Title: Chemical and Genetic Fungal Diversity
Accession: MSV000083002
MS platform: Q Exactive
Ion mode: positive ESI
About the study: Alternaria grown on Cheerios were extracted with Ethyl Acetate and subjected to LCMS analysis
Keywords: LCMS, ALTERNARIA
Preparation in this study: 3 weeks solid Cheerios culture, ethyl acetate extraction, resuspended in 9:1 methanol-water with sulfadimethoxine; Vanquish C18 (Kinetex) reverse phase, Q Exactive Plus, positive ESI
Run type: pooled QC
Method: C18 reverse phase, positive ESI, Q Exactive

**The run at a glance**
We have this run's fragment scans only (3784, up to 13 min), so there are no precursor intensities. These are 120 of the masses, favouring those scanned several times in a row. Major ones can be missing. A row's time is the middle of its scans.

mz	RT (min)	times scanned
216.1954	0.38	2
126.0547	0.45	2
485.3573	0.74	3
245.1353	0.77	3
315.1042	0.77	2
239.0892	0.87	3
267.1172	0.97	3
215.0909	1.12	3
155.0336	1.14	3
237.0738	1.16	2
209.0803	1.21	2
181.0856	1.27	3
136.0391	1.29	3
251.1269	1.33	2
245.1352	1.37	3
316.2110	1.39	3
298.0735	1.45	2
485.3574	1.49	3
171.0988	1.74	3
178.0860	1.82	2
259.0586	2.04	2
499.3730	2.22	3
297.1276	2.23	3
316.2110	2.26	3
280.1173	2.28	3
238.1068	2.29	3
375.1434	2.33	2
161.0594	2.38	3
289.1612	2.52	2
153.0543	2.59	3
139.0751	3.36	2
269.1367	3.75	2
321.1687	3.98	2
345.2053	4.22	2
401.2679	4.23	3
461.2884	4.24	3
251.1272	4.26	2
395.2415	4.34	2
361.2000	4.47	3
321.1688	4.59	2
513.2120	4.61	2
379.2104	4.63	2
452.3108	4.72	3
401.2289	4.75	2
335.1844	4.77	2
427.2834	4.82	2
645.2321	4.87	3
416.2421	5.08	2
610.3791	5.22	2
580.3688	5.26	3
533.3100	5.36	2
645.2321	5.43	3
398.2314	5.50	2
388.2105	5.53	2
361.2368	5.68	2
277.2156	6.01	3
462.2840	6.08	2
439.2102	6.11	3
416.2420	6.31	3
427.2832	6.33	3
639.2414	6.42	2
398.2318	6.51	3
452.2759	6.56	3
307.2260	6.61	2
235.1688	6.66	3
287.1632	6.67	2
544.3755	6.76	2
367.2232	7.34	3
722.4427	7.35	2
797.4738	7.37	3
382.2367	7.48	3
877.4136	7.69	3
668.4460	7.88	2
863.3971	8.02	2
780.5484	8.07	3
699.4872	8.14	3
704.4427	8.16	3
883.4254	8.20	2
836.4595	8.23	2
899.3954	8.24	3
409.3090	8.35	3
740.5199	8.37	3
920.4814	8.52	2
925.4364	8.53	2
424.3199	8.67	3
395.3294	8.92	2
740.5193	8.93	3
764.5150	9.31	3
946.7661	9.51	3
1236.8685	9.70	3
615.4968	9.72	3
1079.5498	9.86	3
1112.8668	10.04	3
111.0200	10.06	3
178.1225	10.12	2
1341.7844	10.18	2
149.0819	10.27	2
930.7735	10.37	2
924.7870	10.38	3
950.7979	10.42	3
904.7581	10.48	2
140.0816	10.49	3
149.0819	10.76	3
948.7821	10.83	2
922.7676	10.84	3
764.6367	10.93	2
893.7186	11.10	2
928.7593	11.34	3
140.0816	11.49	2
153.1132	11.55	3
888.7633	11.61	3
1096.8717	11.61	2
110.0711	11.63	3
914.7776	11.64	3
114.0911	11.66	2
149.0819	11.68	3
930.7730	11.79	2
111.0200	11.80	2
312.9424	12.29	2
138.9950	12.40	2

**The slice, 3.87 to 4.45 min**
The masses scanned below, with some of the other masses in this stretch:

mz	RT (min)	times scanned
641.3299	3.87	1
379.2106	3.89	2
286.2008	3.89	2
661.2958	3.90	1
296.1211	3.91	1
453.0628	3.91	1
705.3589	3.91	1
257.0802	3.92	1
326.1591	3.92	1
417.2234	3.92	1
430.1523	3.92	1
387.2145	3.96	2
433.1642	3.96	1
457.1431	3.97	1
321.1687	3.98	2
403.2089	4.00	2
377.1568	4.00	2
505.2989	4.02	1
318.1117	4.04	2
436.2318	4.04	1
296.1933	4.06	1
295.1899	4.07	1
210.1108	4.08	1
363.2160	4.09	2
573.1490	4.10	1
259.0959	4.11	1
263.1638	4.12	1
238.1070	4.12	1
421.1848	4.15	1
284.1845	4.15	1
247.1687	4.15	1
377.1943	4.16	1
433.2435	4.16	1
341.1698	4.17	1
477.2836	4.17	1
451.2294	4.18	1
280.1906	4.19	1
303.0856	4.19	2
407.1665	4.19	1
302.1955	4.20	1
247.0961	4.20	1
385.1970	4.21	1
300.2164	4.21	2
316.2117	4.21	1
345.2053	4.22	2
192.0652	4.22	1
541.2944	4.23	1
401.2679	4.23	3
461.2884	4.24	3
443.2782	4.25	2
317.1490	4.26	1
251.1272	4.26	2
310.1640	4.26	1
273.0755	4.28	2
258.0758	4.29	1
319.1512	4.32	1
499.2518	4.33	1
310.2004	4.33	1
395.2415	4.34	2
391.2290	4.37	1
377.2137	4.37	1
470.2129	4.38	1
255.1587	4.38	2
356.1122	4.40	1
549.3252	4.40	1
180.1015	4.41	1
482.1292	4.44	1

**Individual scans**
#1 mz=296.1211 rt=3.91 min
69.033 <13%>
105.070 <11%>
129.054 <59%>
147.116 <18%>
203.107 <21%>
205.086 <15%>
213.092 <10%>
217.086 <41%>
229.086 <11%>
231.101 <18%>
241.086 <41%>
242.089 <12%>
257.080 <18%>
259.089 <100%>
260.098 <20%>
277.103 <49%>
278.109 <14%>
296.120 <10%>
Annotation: Fragments with one fitting formula: 129.054 C6H9O3+, 105.070 C8H9+, 69.033 C4H5O+.

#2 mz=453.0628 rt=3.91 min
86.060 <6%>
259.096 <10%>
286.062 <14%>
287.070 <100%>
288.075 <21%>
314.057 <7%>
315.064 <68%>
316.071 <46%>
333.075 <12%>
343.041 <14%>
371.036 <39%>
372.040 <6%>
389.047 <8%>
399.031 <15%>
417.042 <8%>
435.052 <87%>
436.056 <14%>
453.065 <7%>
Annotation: Likely formula C23H16O8S ([M+H]+, ion C23H17O8S+).
Peak assignments:
  286.062: C19H10O3+•
  287.070: C19H11O3+ (C4H6O5S lost)
  315.064: C20H11O4+ (C3H6O4S lost)
  316.071: C20H12O4+•
  333.075: C20H13O5+ (C3H4O3S lost)
  343.041: C21H11O3S+ (C2H6O5 lost)
  389.047: C22H13O5S+ (CH2O2 + H2O lost)
  417.042: C23H13O6S+ (2 H2O lost)
  435.052: C23H15O7S+ (H2O lost)
  453.065: C23H17O8S+ (precursor)

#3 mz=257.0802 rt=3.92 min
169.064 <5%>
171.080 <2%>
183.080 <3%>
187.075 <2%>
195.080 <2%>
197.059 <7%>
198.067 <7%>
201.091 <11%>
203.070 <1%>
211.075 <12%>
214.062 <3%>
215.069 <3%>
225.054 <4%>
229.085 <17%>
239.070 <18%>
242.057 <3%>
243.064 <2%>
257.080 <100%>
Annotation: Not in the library, but it fragments like (R)Semivioxanthin (COc1cc(O)c2c(O)c3c(cc2c1)CC(C)OC3=O) offset by -18.0106 = -H2O. 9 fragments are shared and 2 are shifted. Ion formula C15H13O4+. The formula is firmer than the structure.
Peak assignments:
  183.080: C13H11O+ (C2H2O3 lost)
  187.075: C12H11O2+ (C3H2O2 lost)
  197.059: C13H9O2+ (C2H4O2 lost)
  198.067: C13H10O2+•
  201.091: C13H13O2+ (C2O2 lost)
  211.075: C14H11O2+ (CH2O2 lost)
  214.062: C13H10O3+•
  225.054: C14H9O3+ (CH4O lost)
  229.085: C14H13O3+ (CO lost)
  239.070: C15H11O3+ (H2O lost)
  242.057: C14H10O4+•
  257.080: C15H13O4+ (precursor)

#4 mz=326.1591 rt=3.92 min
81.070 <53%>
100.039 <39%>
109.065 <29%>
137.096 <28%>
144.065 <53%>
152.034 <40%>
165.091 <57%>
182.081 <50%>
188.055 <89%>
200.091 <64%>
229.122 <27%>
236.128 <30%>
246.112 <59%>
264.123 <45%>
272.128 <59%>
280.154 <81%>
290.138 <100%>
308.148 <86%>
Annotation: Likely formula C16H23NO6 ([M+H]+, ion C16H24NO6+).
Peak assignments:
  81.070: C6H9+
  100.039: C4H6NO2+
  109.065: C7H9O+
  137.096: C9H13O+ (C7H11NO5 lost)
  144.065: C6H10NO3+ (C10H14O3 lost)
  152.034: C7H6NO3+ (C9H18O3 lost)
  165.091: C10H13O2+ (C6H11NO4 lost)
  182.081: C9H12NO3+ (C7H12O3 lost)
  188.055: C7H10NO5+ (C9H14O lost)
  200.091: C9H14NO4+ (C7H10O2 lost)
  229.122: C15H17O2+
  236.128: C13H18NO3+ (C3H6O3 lost)
  246.112: C14H16NO3+
  264.123: C14H18NO4+ (C2H6O2 lost)
  272.128: C16H18NO3+ (3 H2O lost)
  280.154: C15H22NO4+ (CH2O2 lost)
  290.138: C16H20NO4+ (2 H2O lost)
  308.148: C16H22NO5+ (H2O lost)

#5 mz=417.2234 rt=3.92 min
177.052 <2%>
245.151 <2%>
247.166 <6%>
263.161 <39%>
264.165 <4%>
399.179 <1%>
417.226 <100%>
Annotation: Likely formula C22H34O6 ([M+Na]+, ion C22H34NaO6+). Class: Prenol lipids.
Peak assignments:
  177.052: C8H10NaO3+
  245.151: C14H22NaO2+ (C8H12O4 lost)
  247.166: C14H24NaO2+ (C8H10O4 lost)
  263.161: C14H24NaO3+ (C8H10O3 lost)
  417.226: C22H34NaO6+ (precursor)
Candidates for C22H34O6 [M+Na]+, with the chance of each:
  Guignardone W, COC1CC(O)C2=C(CC3C(C(C)=CCC(O)C(C)(C)O)CCC3(C)O2)C1=O (0.15)
  not listed (0.85)

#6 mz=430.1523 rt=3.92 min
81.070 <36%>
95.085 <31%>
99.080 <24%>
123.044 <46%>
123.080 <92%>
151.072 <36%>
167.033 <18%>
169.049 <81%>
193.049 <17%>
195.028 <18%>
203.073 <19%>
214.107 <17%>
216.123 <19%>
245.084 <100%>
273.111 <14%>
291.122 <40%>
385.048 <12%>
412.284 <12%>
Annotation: The ion is C19H28NO8S+. Class: Macrolides and analogues.
Peak assignments:
  81.070: C6H9+
  95.085: C7H11+
  99.080: C6H11O+
  123.044: C7H7O2+
  123.080: C8H11O+
  167.033: C8H7O4+
  169.049: C8H9O4+
  193.049: C10H9O4+
  195.028: C9H7O5+
  203.073: C9H15O3S+
  214.107: C10H16NO4+
  216.123: C10H18NO4+
  245.084: C11H17O4S+ (C8H11NO4 lost)
  273.111: C16H17O4+
  291.122: C16H19O5+ (C3H9NO3S lost)

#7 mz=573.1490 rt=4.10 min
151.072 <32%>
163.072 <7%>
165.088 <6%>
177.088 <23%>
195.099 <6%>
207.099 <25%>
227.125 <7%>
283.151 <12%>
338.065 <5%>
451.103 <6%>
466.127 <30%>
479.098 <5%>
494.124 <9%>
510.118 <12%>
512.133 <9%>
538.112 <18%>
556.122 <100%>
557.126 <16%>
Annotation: Likely formula C30H21NO10 ([M+NH4]+, ion C30H25N2O10+).
Peak assignments:
  338.065: C18H12NO6+
  451.103: C24H19O9+ (C6H6N2O lost)
  466.127: C28H20NO6+ (C2H5NO4 lost)
  494.124: C29H20NO7+ (CH5NO3 lost)
  510.118: C29H20NO8+ (CH5NO2 lost)
  512.133: C29H22NO8+ (CH3NO2 lost)
  538.112: C30H20NO9+ (H2O + NH3 lost)
  556.122: C30H22NO10+ (NH3 lost)

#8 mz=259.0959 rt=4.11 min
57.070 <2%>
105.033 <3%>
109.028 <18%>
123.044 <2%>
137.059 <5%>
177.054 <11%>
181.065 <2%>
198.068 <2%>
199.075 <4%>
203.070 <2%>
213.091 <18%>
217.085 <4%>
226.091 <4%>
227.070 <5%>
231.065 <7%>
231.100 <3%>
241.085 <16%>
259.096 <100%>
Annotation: The ion is C15H15O4+.
Peak assignments:
  57.070: C4H9+
  105.033: C7H5O+ (C8H10O3 lost)
  109.028: C6H5O2+ (C9H10O2 lost)
  123.044: C7H7O2+ (C8H8O2 lost)
  137.059: C8H9O2+ (C7H6O2 lost)
  177.054: C10H9O3+ (C5H6O lost)
  181.065: C13H9O+ (C2H6O3 lost)
  199.075: C13H11O2+ (C2H4O2 lost)
  203.070: C12H11O3+ (C3H4O lost)
  213.091: C14H13O2+ (CH2O2 lost)
  217.085: C13H13O3+ (C2H2O lost)
  227.070: C14H11O3+ (CH4O lost)
  231.065: C13H11O4+ (C2H4 lost)
  231.100: C14H15O3+ (CO lost)
  241.085: C15H13O3+ (H2O lost)
  259.096: C15H15O4+ (precursor)

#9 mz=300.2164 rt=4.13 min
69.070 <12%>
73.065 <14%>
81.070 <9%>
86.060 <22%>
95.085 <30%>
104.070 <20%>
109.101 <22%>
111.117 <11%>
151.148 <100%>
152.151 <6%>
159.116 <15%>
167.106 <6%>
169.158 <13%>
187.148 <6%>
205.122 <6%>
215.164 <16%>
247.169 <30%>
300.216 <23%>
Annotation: The ion is C16H30NO4+.
Peak assignments:
  69.070: C5H9+
  73.065: C4H9O+
  81.070: C6H9+
  86.060: C4H8NO+
  95.085: C7H11+
  104.070: C4H10NO2+ (C12H20O2 lost)
  109.101: C8H13+ (C8H17NO4 lost)
  111.117: C8H15+ (C8H15NO4 lost)
  151.148: C11H19+ (C5H11NO4 lost)
  159.116: C12H15+
  167.106: C10H15O2+ (C6H15NO2 lost)
  169.158: C11H21O+ (C5H9NO3 lost)
  187.148: C14H19+
  205.122: C13H17O2+
  215.164: C12H23O3+ (C4H7NO lost)
  247.169: C16H23O2+ (2 H2O + NH3 lost)
  300.216: C16H30NO4+ (precursor)

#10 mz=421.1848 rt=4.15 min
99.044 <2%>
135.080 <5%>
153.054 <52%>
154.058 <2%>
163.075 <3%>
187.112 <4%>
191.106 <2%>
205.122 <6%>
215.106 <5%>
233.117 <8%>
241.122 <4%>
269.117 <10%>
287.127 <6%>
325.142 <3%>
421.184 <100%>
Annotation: Likely formula C22H28O8 ([M+H]+, ion C22H29O8+).
Peak assignments:
  99.044: C5H7O2+
  135.080: C9H11O+
  153.054: C8H9O3+
  163.075: C10H11O2+
  187.112: C13H15O+
  205.122: C13H17O2+
  215.106: C14H15O2+
  233.117: C14H17O3+ (C8H12O5 lost)
  241.122: C16H17O2+ (C6H12O6 lost)
  269.117: C17H17O3+ (C5H12O5 lost)
  287.127: C17H19O4+ (C5H10O4 lost)
  325.142: C20H21O4+
  421.184: C22H29O8+ (precursor)
Candidates for C22H28O8 [M+H]+, with the chance of each:
  Emerone A, Cc1oc(=O)c2c(c1C)OC1(C)C(O)C(=O)C3(O)C(C)(C)C(=O)CC3(O)C(C)C1C2 (0.08)
  Aspertetranone C, Cc1oc(=O)c2c(c1C)OC1(C)C(C2)C(C)C2(O)CC(=O)C(C)(C)C(=O)C2(O)C1O (0.07)
  not listed (0.85)

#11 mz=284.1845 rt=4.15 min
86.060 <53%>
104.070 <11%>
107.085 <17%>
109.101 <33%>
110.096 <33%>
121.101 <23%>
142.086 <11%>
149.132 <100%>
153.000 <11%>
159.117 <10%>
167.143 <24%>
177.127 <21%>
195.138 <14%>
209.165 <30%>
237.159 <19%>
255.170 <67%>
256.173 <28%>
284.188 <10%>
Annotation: The ion is C15H26NO4+.
Peak assignments:
  86.060: C4H8NO+ (C11H18O3 lost)
  104.070: C4H10NO2+ (C11H16O2 lost)
  107.085: C8H11+ (C7H15NO4 lost)
  109.101: C8H13+ (C7H13NO4 lost)
  110.096: C7H12N+ (C8H14O4 lost)
  121.101: C9H13+ (C6H13NO4 lost)
  142.086: C7H12NO2+ (C8H14O2 lost)
  149.132: C11H17+ (C4H9NO4 lost)
  159.117: C12H15+
  167.143: C11H19O+ (C4H7NO3 lost)
  177.127: C12H17O+ (C3H9NO3 lost)
  195.138: C12H19O2+ (C3H7NO2 lost)
  284.188: C15H26NO4+ (precursor)

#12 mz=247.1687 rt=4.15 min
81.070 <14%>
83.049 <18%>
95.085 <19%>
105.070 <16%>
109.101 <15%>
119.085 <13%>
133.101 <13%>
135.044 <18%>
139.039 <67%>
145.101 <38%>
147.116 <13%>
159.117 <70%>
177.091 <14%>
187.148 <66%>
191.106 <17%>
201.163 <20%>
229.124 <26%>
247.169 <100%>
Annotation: The ion is C16H23O2+.
Peak assignments:
  81.070: C6H9+ (C10H14O2 lost)
  83.049: C5H7O+ (C11H16O lost)
  95.085: C7H11+ (C9H12O2 lost)
  105.070: C8H9+ (C8H14O2 lost)
  109.101: C8H13+ (C8H10O2 lost)
  119.085: C9H11+ (C7H12O2 lost)
  133.101: C10H13+ (C6H10O2 lost)
  135.044: C8H7O2+ (C8H16 lost)
  145.101: C11H13+ (C5H10O2 lost)
  147.116: C11H15+ (C5H8O2 lost)
  159.117: C12H15+ (C4H8O2 lost)
  177.091: C11H13O2+ (C5H10 lost)
  187.148: C14H19+ (C2H4O2 lost)
  191.106: C12H15O2+ (C4H8 lost)
  201.163: C15H21+ (CH2O2 lost)
  247.169: C16H23O2+ (precursor)

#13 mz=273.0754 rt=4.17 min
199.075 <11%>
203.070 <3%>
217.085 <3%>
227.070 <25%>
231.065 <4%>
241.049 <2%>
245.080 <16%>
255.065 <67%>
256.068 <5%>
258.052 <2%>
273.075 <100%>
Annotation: The ion is C15H13O5+.
Peak assignments:
  199.075: C13H11O2+ (C2H2O3 lost)
  203.070: C12H11O3+ (C3H2O2 lost)
  217.085: C13H13O3+ (C2O2 lost)
  227.070: C14H11O3+ (CH2O2 lost)
  231.065: C13H11O4+ (C2H2O lost)
  245.080: C14H13O4+ (CO lost)
  255.065: C15H11O4+ (H2O lost)
  273.075: C15H13O5+ (precursor)

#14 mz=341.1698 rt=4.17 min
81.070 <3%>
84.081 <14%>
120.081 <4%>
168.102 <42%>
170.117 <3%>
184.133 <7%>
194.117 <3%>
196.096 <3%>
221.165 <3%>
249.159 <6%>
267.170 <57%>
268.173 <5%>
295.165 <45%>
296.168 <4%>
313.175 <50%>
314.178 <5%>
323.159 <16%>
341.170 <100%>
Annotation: Likely formula C16H24N2O6 ([M+H]+, ion C16H25N2O6+).
Peak assignments:
  81.070: C6H9+
  84.081: C5H10N+
  120.081: C8H10N+
  168.102: C9H14NO2+ (C7H11NO4 lost)
  170.117: C9H16NO2+ (C7H9NO4 lost)
  184.133: C10H18NO2+ (C6H7NO4 lost)
  194.117: C11H16NO2+ (C5H9NO4 lost)
  196.096: C10H14NO3+ (C6H11NO3 lost)
  221.165: C13H21N2O+ (C3H4O5 lost)
  249.159: C14H21N2O2+ (C2H4O4 lost)
  267.170: C14H23N2O3+ (C2H2O3 lost)
  295.165: C15H23N2O4+ (CH2O2 lost)
  313.175: C15H25N2O5+ (CO lost)
  323.159: C16H23N2O5+ (H2O lost)
  341.170: C16H25N2O6+ (precursor)

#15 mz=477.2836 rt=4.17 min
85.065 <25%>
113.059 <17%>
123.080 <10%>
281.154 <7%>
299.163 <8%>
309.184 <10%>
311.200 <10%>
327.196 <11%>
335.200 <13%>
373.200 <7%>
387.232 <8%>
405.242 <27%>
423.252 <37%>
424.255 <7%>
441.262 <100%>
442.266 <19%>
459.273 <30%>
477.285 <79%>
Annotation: The ion is C27H41O7+.
Peak assignments:
  85.065: C5H9O+
  113.059: C6H9O2+
  123.080: C8H11O+
  299.163: C19H23O3+ (C8H18O4 lost)
  311.200: C21H27O2+ (C6H14O5 lost)
  327.196: C21H27O3+ (C6H14O4 lost)
  373.200: C22H29O5+ (C5H12O2 lost)
  387.232: C27H31O2+
  405.242: C27H33O3+
  423.252: C27H35O4+ (3 H2O lost)
  441.262: C27H37O5+ (2 H2O lost)
  459.273: C27H39O6+ (H2O lost)
  477.285: C27H41O7+ (precursor)

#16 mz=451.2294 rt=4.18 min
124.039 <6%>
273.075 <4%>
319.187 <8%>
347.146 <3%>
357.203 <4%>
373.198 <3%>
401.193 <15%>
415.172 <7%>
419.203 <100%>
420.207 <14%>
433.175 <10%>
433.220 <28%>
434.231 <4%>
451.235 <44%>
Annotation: Likely formula C22H36O8 ([M+Na]+, ion C22H36NaO8+).
Peak assignments:
  319.187: C17H28NaO4+ (C5H8O4 lost)
  419.203: C21H32NaO7+ (CH4O lost)
  433.220: C22H34NaO7+ (H2O lost)

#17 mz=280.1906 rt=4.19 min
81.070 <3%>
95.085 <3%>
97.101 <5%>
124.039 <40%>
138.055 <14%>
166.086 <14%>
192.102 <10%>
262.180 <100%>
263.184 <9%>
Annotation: Likely formula C16H25NO3 ([M+H]+, ion C16H26NO3+). Class: Pyridines and derivatives.
Peak assignments:
  97.101: C7H13+ (C9H13NO3 lost)
  124.039: C6H6NO2+ (C10H20O lost)
  138.055: C7H8NO2+ (C9H18O lost)
  166.086: C9H12NO2+ (C7H14O lost)
  192.102: C11H14NO2+ (C5H12O lost)
  262.180: C16H24NO2+ (H2O lost)
Candidates for C16H25NO3 [M+H]+, with the chance of each:
  deoxyakanthomycin, CC1CC(C)C(c2c(O)ccnc2O)C(C)C(C)(O)C1 (0.48)
  not listed (0.52)

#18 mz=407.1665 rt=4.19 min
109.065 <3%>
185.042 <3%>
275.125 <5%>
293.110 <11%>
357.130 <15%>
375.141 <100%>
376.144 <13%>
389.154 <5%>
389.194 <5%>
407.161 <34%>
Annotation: Likely formula C19H28O8 ([M+Na]+, ion C19H28NaO8+).
Peak assignments:
  275.125: C14H20NaO4+ (C5H8O4 lost)
  375.141: C18H24NaO7+ (CH4O lost)

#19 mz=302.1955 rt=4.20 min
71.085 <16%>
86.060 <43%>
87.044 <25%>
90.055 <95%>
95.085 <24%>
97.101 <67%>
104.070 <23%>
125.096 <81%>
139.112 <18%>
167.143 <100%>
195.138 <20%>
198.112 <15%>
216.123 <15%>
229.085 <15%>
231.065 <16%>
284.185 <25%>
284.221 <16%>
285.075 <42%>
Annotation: Likely formula C15H27NO5 ([M+H]+, ion C15H28NO5+). Class: Carboxylic acids and derivatives.
Peak assignments:
  71.085: C5H11+
  86.060: C4H8NO+
  87.044: C4H7O2+
  90.055: C3H8NO2+
  95.085: C7H11+
  97.101: C7H13+
  104.070: C4H10NO2+ (C11H18O3 lost)
  125.096: C8H13O+ (C7H15NO4 lost)
  139.112: C9H15O+ (C6H13NO4 lost)
  167.143: C11H19O+ (C4H9NO4 lost)
  195.138: C12H19O2+ (C3H9NO3 lost)
  198.112: C10H16NO3+ (C5H12O2 lost)
  216.123: C10H18NO4+ (C5H10O lost)
  284.185: C15H26NO4+ (H2O lost)

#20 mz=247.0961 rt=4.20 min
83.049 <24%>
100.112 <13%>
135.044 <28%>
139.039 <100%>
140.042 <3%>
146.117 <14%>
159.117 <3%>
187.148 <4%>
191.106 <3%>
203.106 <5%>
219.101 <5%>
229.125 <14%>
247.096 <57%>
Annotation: The ion is C14H15O4+.
Peak assignments:
  83.049: C5H7O+ (C9H8O3 lost)
  135.044: C8H7O2+ (C6H8O2 lost)
  139.039: C7H7O3+ (C7H8O lost)
  203.106: C13H15O2+ (CO2 lost)
  219.101: C13H15O3+ (CO lost)
  247.096: C14H15O4+ (precursor)
Candidates, with the chance of each:
  COc1cc(-c2c(C)cccc2O)oc(=O)c1C as [M+H]+ (in silico) (0.07)
  Infectopyrone, COc1cc(C(C)=CC(C)=CC(=O)O)oc(=O)c1C as [M+H-H2O]+ (0.06)
  COc1cc(=O)oc(C=CC=CC=CC=O)c1C as [M+H]+ (in silico) (0.03)
  not listed (0.84)

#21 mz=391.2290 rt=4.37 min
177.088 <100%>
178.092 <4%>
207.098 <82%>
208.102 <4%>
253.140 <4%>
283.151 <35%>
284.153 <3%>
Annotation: [M+H]+, C15H30N6O6, n1c(N(COC)COC)nc(N(COC)COC)nc1N(COC)COC, Hexa(methoxymethyl)melamine [level 2]. Class: Organic nitrogen compounds > Organonitrogen compounds.
Peak assignments:
  177.088: C7H9N6+
  207.098: C8H11N6O+

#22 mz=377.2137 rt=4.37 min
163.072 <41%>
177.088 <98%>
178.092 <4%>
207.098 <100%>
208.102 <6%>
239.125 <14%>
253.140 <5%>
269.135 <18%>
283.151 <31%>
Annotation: C14H28N6O6, [M+H]+, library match (level 2). SMILES O(C)CN(COC)c1nc(N(CO)COC)nc(N(COC)COC)n1.
Peak assignments:
  163.072: C6H7N6+
  177.088: C7H9N6+
  207.098: C8H11N6O+
  283.151: C11H19N6O3+

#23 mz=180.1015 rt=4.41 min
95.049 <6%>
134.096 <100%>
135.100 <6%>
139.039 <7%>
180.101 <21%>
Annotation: The ion is C10H14NO2+. Class: Carboxylic acids and derivatives. May be an in-source fragment.
Peak assignments:
  95.049: C6H7O+ (C4H7NO lost)
  134.096: C9H12N+ (CH2O2 lost)
  180.101: C10H14NO2+ (precursor)

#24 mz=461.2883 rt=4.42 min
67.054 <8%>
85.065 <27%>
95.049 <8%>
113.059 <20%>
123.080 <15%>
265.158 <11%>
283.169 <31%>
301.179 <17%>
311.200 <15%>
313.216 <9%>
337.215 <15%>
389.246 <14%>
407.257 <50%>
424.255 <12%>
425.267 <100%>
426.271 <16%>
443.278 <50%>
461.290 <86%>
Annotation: The ion is C27H41O6+.
Peak assignments:
  67.054: C5H7+
  85.065: C5H9O+
  95.049: C6H7O+
  113.059: C6H9O2+
  123.080: C8H11O+
  283.169: C19H23O2+ (C8H18O4 lost)
  301.179: C19H25O3+ (C8H16O3 lost)
  311.200: C21H27O2+ (C6H14O4 lost)
  313.216: C21H29O2+ (C6H12O4 lost)
  389.246: C27H33O2+
  407.257: C27H35O3+ (3 H2O lost)
  425.267: C27H37O4+ (2 H2O lost)
  443.278: C27H39O5+ (H2O lost)
  461.290: C27H41O6+ (precursor)

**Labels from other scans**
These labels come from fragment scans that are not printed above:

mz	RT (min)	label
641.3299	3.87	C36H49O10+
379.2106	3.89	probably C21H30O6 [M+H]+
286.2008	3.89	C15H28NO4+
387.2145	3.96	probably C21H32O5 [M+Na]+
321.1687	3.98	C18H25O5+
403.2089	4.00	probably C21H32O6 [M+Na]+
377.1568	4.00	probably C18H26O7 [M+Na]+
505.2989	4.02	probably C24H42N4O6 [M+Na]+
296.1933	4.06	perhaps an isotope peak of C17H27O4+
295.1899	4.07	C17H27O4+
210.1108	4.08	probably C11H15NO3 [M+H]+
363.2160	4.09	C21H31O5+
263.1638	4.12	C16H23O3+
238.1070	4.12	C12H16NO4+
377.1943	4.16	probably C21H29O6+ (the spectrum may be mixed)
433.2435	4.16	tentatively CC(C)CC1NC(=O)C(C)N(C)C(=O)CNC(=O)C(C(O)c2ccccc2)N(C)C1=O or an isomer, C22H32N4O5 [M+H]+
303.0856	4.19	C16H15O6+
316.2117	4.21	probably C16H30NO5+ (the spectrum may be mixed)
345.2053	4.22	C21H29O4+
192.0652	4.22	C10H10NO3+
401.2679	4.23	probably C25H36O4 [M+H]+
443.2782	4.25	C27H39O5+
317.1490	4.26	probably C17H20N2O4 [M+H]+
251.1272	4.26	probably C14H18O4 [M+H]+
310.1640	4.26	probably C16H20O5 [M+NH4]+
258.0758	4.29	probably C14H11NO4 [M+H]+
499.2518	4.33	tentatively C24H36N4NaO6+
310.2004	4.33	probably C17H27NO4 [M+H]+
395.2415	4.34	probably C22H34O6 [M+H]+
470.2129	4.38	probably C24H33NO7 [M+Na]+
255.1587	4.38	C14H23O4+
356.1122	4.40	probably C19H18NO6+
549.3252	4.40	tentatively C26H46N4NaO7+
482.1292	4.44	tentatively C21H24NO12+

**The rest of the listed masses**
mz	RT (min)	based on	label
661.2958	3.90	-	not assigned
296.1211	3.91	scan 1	not assigned
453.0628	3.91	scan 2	probably C23H16O8S [M+H]+
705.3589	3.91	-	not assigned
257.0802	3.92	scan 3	C15H13O4+
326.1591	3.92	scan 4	probably C16H23NO6 [M+H]+
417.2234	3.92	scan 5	probably C22H34O6 [M+Na]+
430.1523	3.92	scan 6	C19H28NO8S+
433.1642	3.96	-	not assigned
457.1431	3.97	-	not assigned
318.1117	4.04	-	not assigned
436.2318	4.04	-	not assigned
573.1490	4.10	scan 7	probably C30H21NO10 [M+NH4]+
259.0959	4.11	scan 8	C15H15O4+
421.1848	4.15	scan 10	probably C22H28O8 [M+H]+
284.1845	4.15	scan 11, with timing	probably [M+H-H2O]+ of the molecule that gives 302.1955 (C15H27NO5)
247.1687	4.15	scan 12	C16H23O2+
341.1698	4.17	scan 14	probably C16H24N2O6 [M+H]+
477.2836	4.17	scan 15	C27H41O7+
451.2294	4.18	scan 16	probably C22H36O8 [M+Na]+
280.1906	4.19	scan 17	probably C16H25NO3 [M+H]+
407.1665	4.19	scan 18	probably C19H28O8 [M+Na]+
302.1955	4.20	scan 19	probably C15H27NO5 [M+H]+
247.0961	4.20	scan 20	C14H15O4+
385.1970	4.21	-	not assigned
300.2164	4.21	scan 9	C16H30NO4+
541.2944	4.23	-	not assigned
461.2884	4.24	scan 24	C27H41O6+
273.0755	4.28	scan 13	C15H13O5+
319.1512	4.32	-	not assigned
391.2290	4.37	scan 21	putatively Hexa(methoxymethyl)melamine, C15H30N6O6 [M+H]+, usually a lab contaminant
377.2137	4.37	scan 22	putatively COCN(CO)c1nc(N(COC)COC)nc(N(COC)COC)n1, C14H28N6O6 [M+H]+, usually a lab contaminant
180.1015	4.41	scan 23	C10H14NO2+

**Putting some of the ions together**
- At 4.20 min, 2 masses probably come from one molecule, C15H27NO5: 302.1955 [M+H]+ and 284.1845 [M+H-H2O]+.